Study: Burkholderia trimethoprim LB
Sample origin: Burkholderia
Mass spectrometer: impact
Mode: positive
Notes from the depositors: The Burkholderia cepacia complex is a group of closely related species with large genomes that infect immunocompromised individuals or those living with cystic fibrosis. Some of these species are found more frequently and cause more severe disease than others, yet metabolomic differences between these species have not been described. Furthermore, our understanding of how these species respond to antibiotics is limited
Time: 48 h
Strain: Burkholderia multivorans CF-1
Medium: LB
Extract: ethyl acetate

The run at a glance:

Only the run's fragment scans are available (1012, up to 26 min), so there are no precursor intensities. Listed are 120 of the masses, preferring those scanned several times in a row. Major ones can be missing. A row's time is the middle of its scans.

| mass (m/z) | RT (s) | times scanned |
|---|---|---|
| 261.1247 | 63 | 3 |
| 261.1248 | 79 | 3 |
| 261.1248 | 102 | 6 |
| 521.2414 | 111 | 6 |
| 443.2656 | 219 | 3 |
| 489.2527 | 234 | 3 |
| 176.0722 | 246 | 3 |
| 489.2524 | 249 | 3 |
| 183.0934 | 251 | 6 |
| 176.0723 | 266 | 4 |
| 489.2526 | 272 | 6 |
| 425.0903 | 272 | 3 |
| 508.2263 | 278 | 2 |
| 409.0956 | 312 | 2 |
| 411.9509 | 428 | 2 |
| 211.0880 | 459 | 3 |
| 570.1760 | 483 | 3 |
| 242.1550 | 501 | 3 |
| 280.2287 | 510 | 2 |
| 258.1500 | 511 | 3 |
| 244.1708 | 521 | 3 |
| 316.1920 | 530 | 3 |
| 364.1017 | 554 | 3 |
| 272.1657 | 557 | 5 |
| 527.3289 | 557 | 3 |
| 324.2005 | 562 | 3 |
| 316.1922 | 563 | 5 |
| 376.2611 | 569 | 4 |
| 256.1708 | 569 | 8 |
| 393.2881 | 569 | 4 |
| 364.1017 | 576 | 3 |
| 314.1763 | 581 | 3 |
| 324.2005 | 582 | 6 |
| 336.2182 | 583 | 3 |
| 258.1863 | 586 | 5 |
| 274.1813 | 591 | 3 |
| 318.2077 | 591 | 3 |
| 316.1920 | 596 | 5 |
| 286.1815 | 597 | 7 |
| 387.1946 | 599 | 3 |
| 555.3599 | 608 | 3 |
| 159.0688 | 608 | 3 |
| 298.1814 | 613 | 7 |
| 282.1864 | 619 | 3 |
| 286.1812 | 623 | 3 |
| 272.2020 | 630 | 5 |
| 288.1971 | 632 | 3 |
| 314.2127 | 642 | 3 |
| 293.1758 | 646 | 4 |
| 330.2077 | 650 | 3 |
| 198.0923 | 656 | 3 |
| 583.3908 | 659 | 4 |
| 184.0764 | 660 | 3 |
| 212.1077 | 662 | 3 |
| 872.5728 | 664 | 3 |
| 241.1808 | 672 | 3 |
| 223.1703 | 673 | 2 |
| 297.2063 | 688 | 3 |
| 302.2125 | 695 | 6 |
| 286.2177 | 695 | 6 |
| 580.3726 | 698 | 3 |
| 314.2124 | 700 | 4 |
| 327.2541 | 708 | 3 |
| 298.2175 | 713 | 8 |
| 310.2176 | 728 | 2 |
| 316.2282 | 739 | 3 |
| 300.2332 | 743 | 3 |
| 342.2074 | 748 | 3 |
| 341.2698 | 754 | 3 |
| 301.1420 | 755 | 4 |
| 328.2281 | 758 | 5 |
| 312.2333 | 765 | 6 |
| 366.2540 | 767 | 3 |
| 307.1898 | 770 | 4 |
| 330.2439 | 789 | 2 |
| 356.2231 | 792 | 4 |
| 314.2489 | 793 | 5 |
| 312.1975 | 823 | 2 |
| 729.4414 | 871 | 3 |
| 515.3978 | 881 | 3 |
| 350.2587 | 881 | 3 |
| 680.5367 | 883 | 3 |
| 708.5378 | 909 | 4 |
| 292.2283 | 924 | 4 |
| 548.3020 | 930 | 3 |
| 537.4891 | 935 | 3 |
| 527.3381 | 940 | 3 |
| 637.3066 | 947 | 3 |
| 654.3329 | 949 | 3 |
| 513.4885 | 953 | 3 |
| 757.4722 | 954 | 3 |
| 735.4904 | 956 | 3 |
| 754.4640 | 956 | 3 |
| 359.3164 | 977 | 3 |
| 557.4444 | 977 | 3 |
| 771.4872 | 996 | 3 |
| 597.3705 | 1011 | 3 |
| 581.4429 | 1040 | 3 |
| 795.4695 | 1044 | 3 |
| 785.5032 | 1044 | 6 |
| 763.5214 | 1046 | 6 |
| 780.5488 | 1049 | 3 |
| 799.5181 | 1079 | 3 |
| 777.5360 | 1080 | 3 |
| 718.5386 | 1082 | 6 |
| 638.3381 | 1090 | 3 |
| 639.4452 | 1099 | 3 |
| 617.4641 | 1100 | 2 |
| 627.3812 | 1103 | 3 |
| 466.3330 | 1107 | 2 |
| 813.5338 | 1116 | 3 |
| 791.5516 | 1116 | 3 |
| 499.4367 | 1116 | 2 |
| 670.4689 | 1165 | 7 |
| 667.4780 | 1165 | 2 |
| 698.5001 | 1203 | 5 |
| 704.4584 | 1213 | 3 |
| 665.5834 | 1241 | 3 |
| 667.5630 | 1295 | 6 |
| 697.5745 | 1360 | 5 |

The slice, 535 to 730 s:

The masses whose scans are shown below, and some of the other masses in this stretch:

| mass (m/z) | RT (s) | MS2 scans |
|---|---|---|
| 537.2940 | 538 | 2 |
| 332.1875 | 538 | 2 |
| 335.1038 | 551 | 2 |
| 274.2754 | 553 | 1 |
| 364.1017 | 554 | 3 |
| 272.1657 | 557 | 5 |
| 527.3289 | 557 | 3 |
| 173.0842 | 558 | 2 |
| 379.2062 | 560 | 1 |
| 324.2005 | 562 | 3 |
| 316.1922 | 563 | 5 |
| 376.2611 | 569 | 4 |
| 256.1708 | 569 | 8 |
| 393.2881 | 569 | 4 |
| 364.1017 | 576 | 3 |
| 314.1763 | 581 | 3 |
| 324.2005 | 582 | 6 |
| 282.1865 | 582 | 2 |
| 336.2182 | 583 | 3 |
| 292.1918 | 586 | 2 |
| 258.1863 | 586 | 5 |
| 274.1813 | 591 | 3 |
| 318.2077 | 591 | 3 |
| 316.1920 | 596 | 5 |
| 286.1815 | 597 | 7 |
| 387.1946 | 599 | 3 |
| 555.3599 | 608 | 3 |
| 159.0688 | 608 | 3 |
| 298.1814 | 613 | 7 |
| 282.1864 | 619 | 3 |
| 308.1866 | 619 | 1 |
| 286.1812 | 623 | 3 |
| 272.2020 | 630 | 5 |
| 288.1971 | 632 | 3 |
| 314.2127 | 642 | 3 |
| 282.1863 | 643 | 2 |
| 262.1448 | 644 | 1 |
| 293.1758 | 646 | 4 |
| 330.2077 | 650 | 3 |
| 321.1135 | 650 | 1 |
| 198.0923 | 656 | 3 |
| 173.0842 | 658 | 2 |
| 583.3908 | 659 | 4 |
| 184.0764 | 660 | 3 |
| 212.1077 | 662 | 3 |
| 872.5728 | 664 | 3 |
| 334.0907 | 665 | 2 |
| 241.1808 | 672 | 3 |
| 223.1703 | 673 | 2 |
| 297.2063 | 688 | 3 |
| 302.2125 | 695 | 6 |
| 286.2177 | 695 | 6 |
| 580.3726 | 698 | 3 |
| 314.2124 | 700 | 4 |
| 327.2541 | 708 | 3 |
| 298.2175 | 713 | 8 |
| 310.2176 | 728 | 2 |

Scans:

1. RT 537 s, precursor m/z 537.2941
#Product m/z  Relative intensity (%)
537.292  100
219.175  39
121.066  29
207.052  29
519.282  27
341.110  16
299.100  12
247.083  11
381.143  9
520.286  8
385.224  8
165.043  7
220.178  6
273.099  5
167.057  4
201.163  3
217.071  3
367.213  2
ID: Likely formula C26H40N4O8 ([M+H]+, ion C26H41N4O8+).
Peaks: 121.066 C8H9O+; 165.043 C8H7NO3+•; 167.057 C6H7N4O2+; 201.163 C15H21+; 207.052 C8H7N4O3+; 219.175 C15H23O+; 299.100 C11H15N4O6+; 341.110 C13H17N4O7+; 367.213 C20H31O6+; 381.143 C16H21N4O7+; 519.282 C26H39N4O7+ (H2O lost); 537.292 C26H41N4O8+ precursor

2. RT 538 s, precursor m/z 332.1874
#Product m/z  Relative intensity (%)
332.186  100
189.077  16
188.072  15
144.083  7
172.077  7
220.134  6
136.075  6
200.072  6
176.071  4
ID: The ion is C19H26NO4+.
Peaks: 136.075 C8H10NO+; 172.077 C11H10NO+; 176.071 C10H10NO2+; 188.072 C11H10NO2+; 200.072 C12H10NO2+; 220.134 C13H18NO2+; 332.186 C19H26NO4+ precursor

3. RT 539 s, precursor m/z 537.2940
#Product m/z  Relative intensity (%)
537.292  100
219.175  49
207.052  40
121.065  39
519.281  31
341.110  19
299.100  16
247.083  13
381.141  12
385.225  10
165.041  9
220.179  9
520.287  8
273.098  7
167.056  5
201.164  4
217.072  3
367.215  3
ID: Likely formula C26H40N4O8 ([M+H]+, ion C26H41N4O8+).
Peaks: 121.065 C8H9O+; 201.164 C15H21+; 219.175 C15H23O+; 299.100 C11H15N4O6+; 341.110 C13H17N4O7+; 381.141 C16H21N4O7+; 519.281 C26H39N4O7+ (H2O lost); 537.292 C26H41N4O8+ precursor

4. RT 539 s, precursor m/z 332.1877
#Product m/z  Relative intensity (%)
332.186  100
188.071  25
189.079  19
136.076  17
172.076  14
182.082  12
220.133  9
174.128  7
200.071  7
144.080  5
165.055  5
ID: The ion is C19H26NO4+.
Peaks: 136.076 C8H10NO+; 144.080 C10H10N+; 165.055 C9H9O3+; 172.076 C11H10NO+; 174.128 C12H16N+; 182.082 C9H12NO3+; 188.071 C11H10NO2+; 189.079 C11H11NO2+•; 200.071 C12H10NO2+; 220.133 C13H18NO2+; 332.186 C19H26NO4+ precursor

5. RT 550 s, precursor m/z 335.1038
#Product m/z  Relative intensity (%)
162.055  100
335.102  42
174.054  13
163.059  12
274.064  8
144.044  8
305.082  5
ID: Tentatively O=c1[nH]c2ccccc2c(O)c1Cc1c(O)c2ccccc2[nH]c1=O (C19H14N2O4, [M+H]+).
Peaks: 144.044 C9H6NO+; 162.055 C9H8NO2+; 174.054 C10H8NO2+; 335.102 C19H15N2O4+ precursor
Candidates for C19H14N2O4 [M+H]+, with the chance of each: O=c1[nH]c2ccccc2c(O)c1Cc1c(O)c2ccccc2[nH]c1=O, p=0.56; other, p=0.44

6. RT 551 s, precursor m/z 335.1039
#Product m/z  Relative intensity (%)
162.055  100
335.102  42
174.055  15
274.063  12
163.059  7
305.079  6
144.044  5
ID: Tentatively O=c1[nH]c2ccccc2c(O)c1Cc1c(O)c2ccccc2[nH]c1=O (C19H14N2O4, [M+H]+).
Peaks: 144.044 C9H6NO+; 162.055 C9H8NO2+; 174.055 C10H8NO2+; 274.063 C18H10O3+•; 335.102 C19H15N2O4+ precursor
Candidates for C19H14N2O4 [M+H]+, with the chance of each: O=c1[nH]c2ccccc2c(O)c1Cc1c(O)c2ccccc2[nH]c1=O, p=0.56; other, p=0.44

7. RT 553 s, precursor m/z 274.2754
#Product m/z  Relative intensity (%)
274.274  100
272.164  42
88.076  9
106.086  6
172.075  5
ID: The ion is C16H36NO2+.

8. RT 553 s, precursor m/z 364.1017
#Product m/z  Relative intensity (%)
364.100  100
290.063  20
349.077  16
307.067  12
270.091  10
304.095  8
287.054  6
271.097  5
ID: Likely formula C21H17NO3S ([M+H]+, ion C21H18NO3S+). This scan alone may not settle the call.
Peaks: 270.091 C19H12NO+ (C2H6O2S lost); 287.054 C19H11OS+ (C2H7NO2 lost); 290.063 C18H12NOS+ (C3H6O2 lost); 307.067 C18H13NO2S+•; 349.077 C20H15NO3S+•; 364.100 C21H18NO3S+ precursor

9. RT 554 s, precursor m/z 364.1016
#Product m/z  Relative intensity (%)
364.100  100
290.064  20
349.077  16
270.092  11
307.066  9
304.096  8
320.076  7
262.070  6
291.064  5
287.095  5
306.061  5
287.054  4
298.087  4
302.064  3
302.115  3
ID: Best ion formula, uncertain: C21H18NO3S+.
Peaks: 262.070 C17H12NS+; 270.092 C19H12NO+ (C2H6O2S lost); 287.054 C19H11OS+ (C2H7NO2 lost); 287.095 C19H13NO2+•; 290.064 C18H12NOS+ (C3H6O2 lost); 298.087 C20H12NO2+; 302.064 C19H12NOS+ (C2H6O2 lost); 304.096 C19H14NO3+ (C2H4S lost); 306.061 C18H12NO2S+ (C3H6O lost); 307.066 C18H13NO2S+•; 320.076 C19H14NO2S+ (C2H4O lost); 349.077 C20H15NO3S+•; 364.100 C21H18NO3S+ precursor

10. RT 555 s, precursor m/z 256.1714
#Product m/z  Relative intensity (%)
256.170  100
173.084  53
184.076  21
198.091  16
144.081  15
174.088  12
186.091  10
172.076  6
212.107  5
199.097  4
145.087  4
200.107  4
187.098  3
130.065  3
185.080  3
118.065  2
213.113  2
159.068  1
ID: Tentative formulas, best first: C17H22NO+ 0.83. The first would be C17H21NO as [M+H]+. If C17H22NO+: peaks explained: 212.107 C14H14NO+, 200.107 C13H14NO+, 198.091 C13H12NO+, 186.091 C12H12NO+, 184.076 C12H10NO+, 172.076 C11H10NO+, 144.081 C10H10N+, 130.065 C9H8N+.

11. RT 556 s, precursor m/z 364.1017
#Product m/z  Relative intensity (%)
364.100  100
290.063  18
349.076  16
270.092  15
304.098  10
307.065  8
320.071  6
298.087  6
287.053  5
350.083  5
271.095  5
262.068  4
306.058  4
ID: Best ion formula, uncertain: C21H18NO3S+.
Peaks: 262.068 C17H12NS+; 270.092 C19H12NO+ (C2H6O2S lost); 287.053 C19H11OS+ (C2H7NO2 lost); 290.063 C18H12NOS+ (C3H6O2 lost); 298.087 C20H12NO2+; 304.098 C19H14NO3+ (C2H4S lost); 306.058 C18H12NO2S+ (C3H6O lost); 307.065 C18H13NO2S+•; 349.076 C20H15NO3S+•; 350.083 C20H16NO3S+ (CH2 lost); 364.100 C21H18NO3S+ precursor

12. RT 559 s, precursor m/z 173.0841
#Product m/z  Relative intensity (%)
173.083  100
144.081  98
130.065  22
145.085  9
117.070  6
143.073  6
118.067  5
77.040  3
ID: Fragments with one fitting formula: 144.081 C10H10N+, 130.065 C9H8N+, 117.070 C9H9+. Commonly read as 130.065 (indole methylene), though other structures fit.

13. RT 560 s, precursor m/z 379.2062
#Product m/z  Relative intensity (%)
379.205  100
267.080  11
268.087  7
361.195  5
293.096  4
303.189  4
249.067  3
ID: Best ion formula, uncertain: C20H31N2O3S+. This scan alone may not settle the call.
Peaks: 267.080 C12H15N2O3S+; 268.087 C12H16N2O3S+•; 293.096 C14H17N2O3S+ (C6H14 lost); 303.189 C18H27N2S+ (C2H4O3 lost); 361.195 C20H29N2O2S+ (H2O lost); 379.205 C20H31N2O3S+ precursor

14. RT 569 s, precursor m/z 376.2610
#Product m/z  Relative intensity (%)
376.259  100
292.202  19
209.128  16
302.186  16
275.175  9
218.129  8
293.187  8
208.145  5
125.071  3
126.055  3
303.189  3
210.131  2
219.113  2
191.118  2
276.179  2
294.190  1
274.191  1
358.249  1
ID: [M+H]+ of C21H33N3O3, probably CC(C)(C)C(=O)Nc1cc(NC(=O)C(C)(C)C)cc(NC(=O)C(C)(C)C)c1.
Peaks: 125.071 C6H9N2O+; 126.055 C6H8NO2+; 191.118 C11H15N2O+; 208.145 C11H18N3O+; 209.128 C11H17N2O2+; 218.129 C12H16N3O+; 219.113 C12H15N2O2+; 274.191 C16H24N3O+; 275.175 C16H23N2O2+; 292.202 C16H26N3O2+ (C5H8O lost); 293.187 C16H25N2O3+ (C5H9N lost); 302.186 C17H24N3O2+ (C4H10O lost); 358.249 C21H32N3O2+ (H2O lost); 376.259 C21H34N3O3+ precursor
Candidates for C21H33N3O3 [M+H]+, with the chance of each: CC(C)(C)C(=O)Nc1cc(NC(=O)C(C)(C)C)cc(NC(=O)C(C)(C)C)c1, p=0.71; other, p=0.29

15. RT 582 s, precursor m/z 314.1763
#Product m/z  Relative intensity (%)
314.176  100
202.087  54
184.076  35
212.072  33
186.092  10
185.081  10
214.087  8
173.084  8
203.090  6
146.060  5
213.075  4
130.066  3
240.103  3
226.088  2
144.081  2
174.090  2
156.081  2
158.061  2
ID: Formula only (level 4): ion C19H24NO3+; adduct uncertain.
Peaks: 130.066 C9H8N+; 146.060 C9H8NO+; 173.084 C11H11NO+•; 184.076 C12H10NO+; 186.092 C12H12NO+; 202.087 C12H12NO2+; 212.072 C13H10NO2+; 214.087 C13H12NO2+; 240.103 C15H14NO2+ (C4H10O lost); 314.176 C19H24NO3+ precursor

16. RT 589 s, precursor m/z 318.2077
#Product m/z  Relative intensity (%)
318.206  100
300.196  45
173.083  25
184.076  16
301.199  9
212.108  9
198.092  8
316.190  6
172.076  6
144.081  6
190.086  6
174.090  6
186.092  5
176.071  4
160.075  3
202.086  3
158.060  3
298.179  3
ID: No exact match. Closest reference: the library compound, CCCCCCCCCc1c(C)c(O)c2ccccc2[n+]1[O-] ([M+H]+ 302.2115), shifted by +15.9949 (+O). 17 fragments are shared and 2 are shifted. That gives C19H27NO3 ([M+H]+). The scaffold is a hypothesis.
Peaks: 144.081 C10H10N+; 158.060 C10H8NO+; 160.075 C10H10NO+; 172.076 C11H10NO+; 173.083 C11H11NO+•; 176.071 C10H10NO2+; 186.092 C12H12NO+; 190.086 C11H12NO2+; 202.086 C12H12NO2+; 300.196 C19H26NO2+ (H2O lost); 318.206 C19H28NO3+ precursor

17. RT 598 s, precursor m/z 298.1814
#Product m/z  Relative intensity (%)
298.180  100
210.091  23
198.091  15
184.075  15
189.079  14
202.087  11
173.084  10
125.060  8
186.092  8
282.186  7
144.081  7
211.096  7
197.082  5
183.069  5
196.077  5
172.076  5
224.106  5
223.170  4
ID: Precursor ion composition C19H24NO2+; no structure assigned.
Peaks: 125.060 C7H9O2+; 144.081 C10H10N+; 172.076 C11H10NO+; 173.084 C11H11NO+•; 183.069 C12H9NO+•; 184.075 C12H10NO+; 186.092 C12H12NO+; 189.079 C11H11NO2+•; 196.077 C13H10NO+; 197.082 C13H11NO+•; 198.091 C13H12NO+; 202.087 C12H12NO2+ (C7H12 lost); 210.091 C14H12NO+ (C5H12O lost); 298.180 C19H24NO2+ precursor

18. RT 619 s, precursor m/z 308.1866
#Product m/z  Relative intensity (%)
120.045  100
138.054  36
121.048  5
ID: Likely formula C17H25NO4 ([M+H]+, ion C17H26NO4+).
Peaks: 120.045 C7H6NO+; 138.054 C7H8NO2+

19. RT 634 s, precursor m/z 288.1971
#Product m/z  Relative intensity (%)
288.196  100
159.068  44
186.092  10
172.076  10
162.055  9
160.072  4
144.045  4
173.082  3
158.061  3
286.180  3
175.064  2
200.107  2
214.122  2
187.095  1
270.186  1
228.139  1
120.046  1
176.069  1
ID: The ion is C18H26NO2+.
Peaks: 144.045 C9H6NO+; 158.061 C10H8NO+; 159.068 C10H9NO+•; 162.055 C9H8NO2+; 172.076 C11H10NO+; 186.092 C12H12NO+; 288.196 C18H26NO2+ precursor

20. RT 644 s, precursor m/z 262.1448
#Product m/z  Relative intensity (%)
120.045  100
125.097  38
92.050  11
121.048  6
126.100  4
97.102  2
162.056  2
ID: The ion is C15H20NO3+. Class: Benzene and substituted derivatives.
Peaks: 92.050 C6H6N+; 120.045 C7H6NO+; 125.097 C8H13O+

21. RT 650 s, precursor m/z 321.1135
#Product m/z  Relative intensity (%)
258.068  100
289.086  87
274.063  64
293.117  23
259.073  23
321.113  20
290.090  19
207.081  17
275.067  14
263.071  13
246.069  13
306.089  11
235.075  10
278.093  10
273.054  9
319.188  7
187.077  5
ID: The ion is C20H17O4+.
Peaks: 187.077 C12H11O2+; 207.081 C15H11O+; 235.075 C16H11O2+ (C4H6O2 lost); 246.069 C17H10O2+•; 258.068 C18H10O2+•; 263.071 C17H11O3+ (C3H6O lost); 274.063 C18H10O3+•; 289.086 C19H13O3+ (CH4O lost); 293.117 C19H17O3+ (CO lost); 306.089 C19H14O4+•; 321.113 C20H17O4+ precursor

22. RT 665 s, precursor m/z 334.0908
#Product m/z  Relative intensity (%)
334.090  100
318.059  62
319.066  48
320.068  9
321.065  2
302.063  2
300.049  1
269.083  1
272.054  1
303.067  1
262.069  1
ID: Likely formula C20H15NO2S ([M+H]+, ion C20H16NO2S+).
Peaks: 318.059 C19H12NO2S+ (CH4 lost); 319.066 C19H13NO2S+•; 334.090 C20H16NO2S+ precursor

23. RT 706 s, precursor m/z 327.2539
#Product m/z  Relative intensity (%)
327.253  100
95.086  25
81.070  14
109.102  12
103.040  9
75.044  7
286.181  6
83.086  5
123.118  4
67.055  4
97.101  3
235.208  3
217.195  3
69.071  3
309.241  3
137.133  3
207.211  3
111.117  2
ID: The ion is C19H35O4+.
Peaks: 67.055 C5H7+; 69.071 C5H9+; 75.044 C3H7O2+; 81.070 C6H9+; 83.086 C6H11+; 95.086 C7H11+; 97.101 C7H13+; 103.040 C4H7O3+; 109.102 C8H13+; 111.117 C8H15+; 123.118 C9H15+; 137.133 C10H17+; 207.211 C15H27+; 217.195 C16H25+; 309.241 C19H33O3+ (H2O lost); 327.253 C19H35O4+ precursor

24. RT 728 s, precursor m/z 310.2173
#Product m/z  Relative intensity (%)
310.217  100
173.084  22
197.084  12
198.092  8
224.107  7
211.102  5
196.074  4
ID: Likely formula C21H27NO ([M+H]+, ion C21H28NO+).
Peaks: 173.084 C11H11NO+•; 197.084 C13H11NO+•; 198.092 C13H12NO+; 224.107 C15H14NO+ (C6H14 lost); 310.217 C21H28NO+ precursor
Candidates for C21H27NO [M+H]+, with the chance of each: CCCCCCC=CC=CCc1[nH]c2ccccc2c(=O)c1C (in silico), p=0.10; CCCCCCCC=CC=Cc1cc(=O)c2ccccc2n1C (in silico), p=0.07; other, p=0.83

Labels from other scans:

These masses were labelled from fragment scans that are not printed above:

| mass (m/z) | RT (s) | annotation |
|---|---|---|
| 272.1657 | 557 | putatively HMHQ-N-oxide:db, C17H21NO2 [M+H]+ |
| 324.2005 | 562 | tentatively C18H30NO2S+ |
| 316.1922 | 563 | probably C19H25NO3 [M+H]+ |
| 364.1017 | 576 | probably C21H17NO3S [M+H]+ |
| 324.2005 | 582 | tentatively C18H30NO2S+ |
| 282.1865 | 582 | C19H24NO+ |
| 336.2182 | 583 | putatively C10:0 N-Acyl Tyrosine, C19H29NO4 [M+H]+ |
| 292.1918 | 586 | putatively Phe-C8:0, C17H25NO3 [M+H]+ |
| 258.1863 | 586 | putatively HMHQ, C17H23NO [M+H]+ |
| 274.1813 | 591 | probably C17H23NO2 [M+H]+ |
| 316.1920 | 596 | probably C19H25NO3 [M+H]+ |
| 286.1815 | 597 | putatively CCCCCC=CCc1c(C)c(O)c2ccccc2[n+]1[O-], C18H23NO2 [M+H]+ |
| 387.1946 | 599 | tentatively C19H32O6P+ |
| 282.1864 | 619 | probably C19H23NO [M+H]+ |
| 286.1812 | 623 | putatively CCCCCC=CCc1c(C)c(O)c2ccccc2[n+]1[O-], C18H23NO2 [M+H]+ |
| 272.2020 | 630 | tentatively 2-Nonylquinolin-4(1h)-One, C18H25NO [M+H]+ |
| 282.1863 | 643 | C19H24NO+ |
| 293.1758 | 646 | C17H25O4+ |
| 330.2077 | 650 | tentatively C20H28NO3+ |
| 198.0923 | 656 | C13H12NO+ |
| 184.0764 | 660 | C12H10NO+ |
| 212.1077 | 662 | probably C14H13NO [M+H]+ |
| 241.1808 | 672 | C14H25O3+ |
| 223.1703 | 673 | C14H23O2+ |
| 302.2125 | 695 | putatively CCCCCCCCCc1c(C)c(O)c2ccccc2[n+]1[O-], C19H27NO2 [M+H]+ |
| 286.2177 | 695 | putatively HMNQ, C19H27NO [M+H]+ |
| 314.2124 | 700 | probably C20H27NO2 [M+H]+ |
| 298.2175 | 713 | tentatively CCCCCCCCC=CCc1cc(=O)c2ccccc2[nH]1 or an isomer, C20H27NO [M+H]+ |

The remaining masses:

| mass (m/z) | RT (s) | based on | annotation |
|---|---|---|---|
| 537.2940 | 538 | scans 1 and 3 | probably C26H40N4O8 [M+H]+ |
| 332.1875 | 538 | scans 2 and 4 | C19H26NO4+ |
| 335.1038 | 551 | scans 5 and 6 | tentatively O=c1[nH]c2ccccc2c(O)c1Cc1c(O)c2ccccc2[nH]c1=O, C19H14N2O4 [M+H]+ |
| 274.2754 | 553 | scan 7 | probably C16H36NO2+ |
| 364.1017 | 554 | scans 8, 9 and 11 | probably C21H17NO3S [M+H]+ |
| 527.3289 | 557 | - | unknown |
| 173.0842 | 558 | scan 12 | unknown |
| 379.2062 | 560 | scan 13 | tentatively C20H31N2O3S+ |
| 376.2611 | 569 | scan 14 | likely CC(C)(C)C(=O)Nc1cc(NC(=O)C(C)(C)C)cc(NC(=O)C(C)(C)C)c1, C21H33N3O3 [M+H]+, usually a lab contaminant |
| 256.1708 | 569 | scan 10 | unknown |
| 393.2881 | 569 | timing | probably [M+NH4]+ of the molecule that gives 376.2611 (C21H33N3O3), usually a lab contaminant |
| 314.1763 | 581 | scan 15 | C19H24NO3+ |
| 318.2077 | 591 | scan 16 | probably C19H27NO3 [M+H]+ |
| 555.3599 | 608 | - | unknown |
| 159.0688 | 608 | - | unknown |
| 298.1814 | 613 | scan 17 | C19H24NO2+ |
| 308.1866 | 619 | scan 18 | probably C17H25NO4 [M+H]+ |
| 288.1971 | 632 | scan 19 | C18H26NO2+ |
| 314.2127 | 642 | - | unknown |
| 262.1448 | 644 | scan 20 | C15H20NO3+ |
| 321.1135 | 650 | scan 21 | C20H17O4+ |
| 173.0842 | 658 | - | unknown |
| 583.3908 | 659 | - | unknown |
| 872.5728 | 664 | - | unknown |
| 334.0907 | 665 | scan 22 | probably C20H15NO2S [M+H]+ |
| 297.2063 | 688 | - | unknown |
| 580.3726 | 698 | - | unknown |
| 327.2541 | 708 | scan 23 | C19H35O4+ |
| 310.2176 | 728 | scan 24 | probably C21H27NO [M+H]+ |

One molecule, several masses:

- At 569 s, 2 masses probably come from one molecule, likely CC(C)(C)C(=O)Nc1cc(NC(=O)C(C)(C)C)cc(NC(=O)C(C)(C)C)c1 (C21H33N3O3), usually a lab contaminant: 376.2611 [M+H]+ and 393.2881 [M+NH4]+.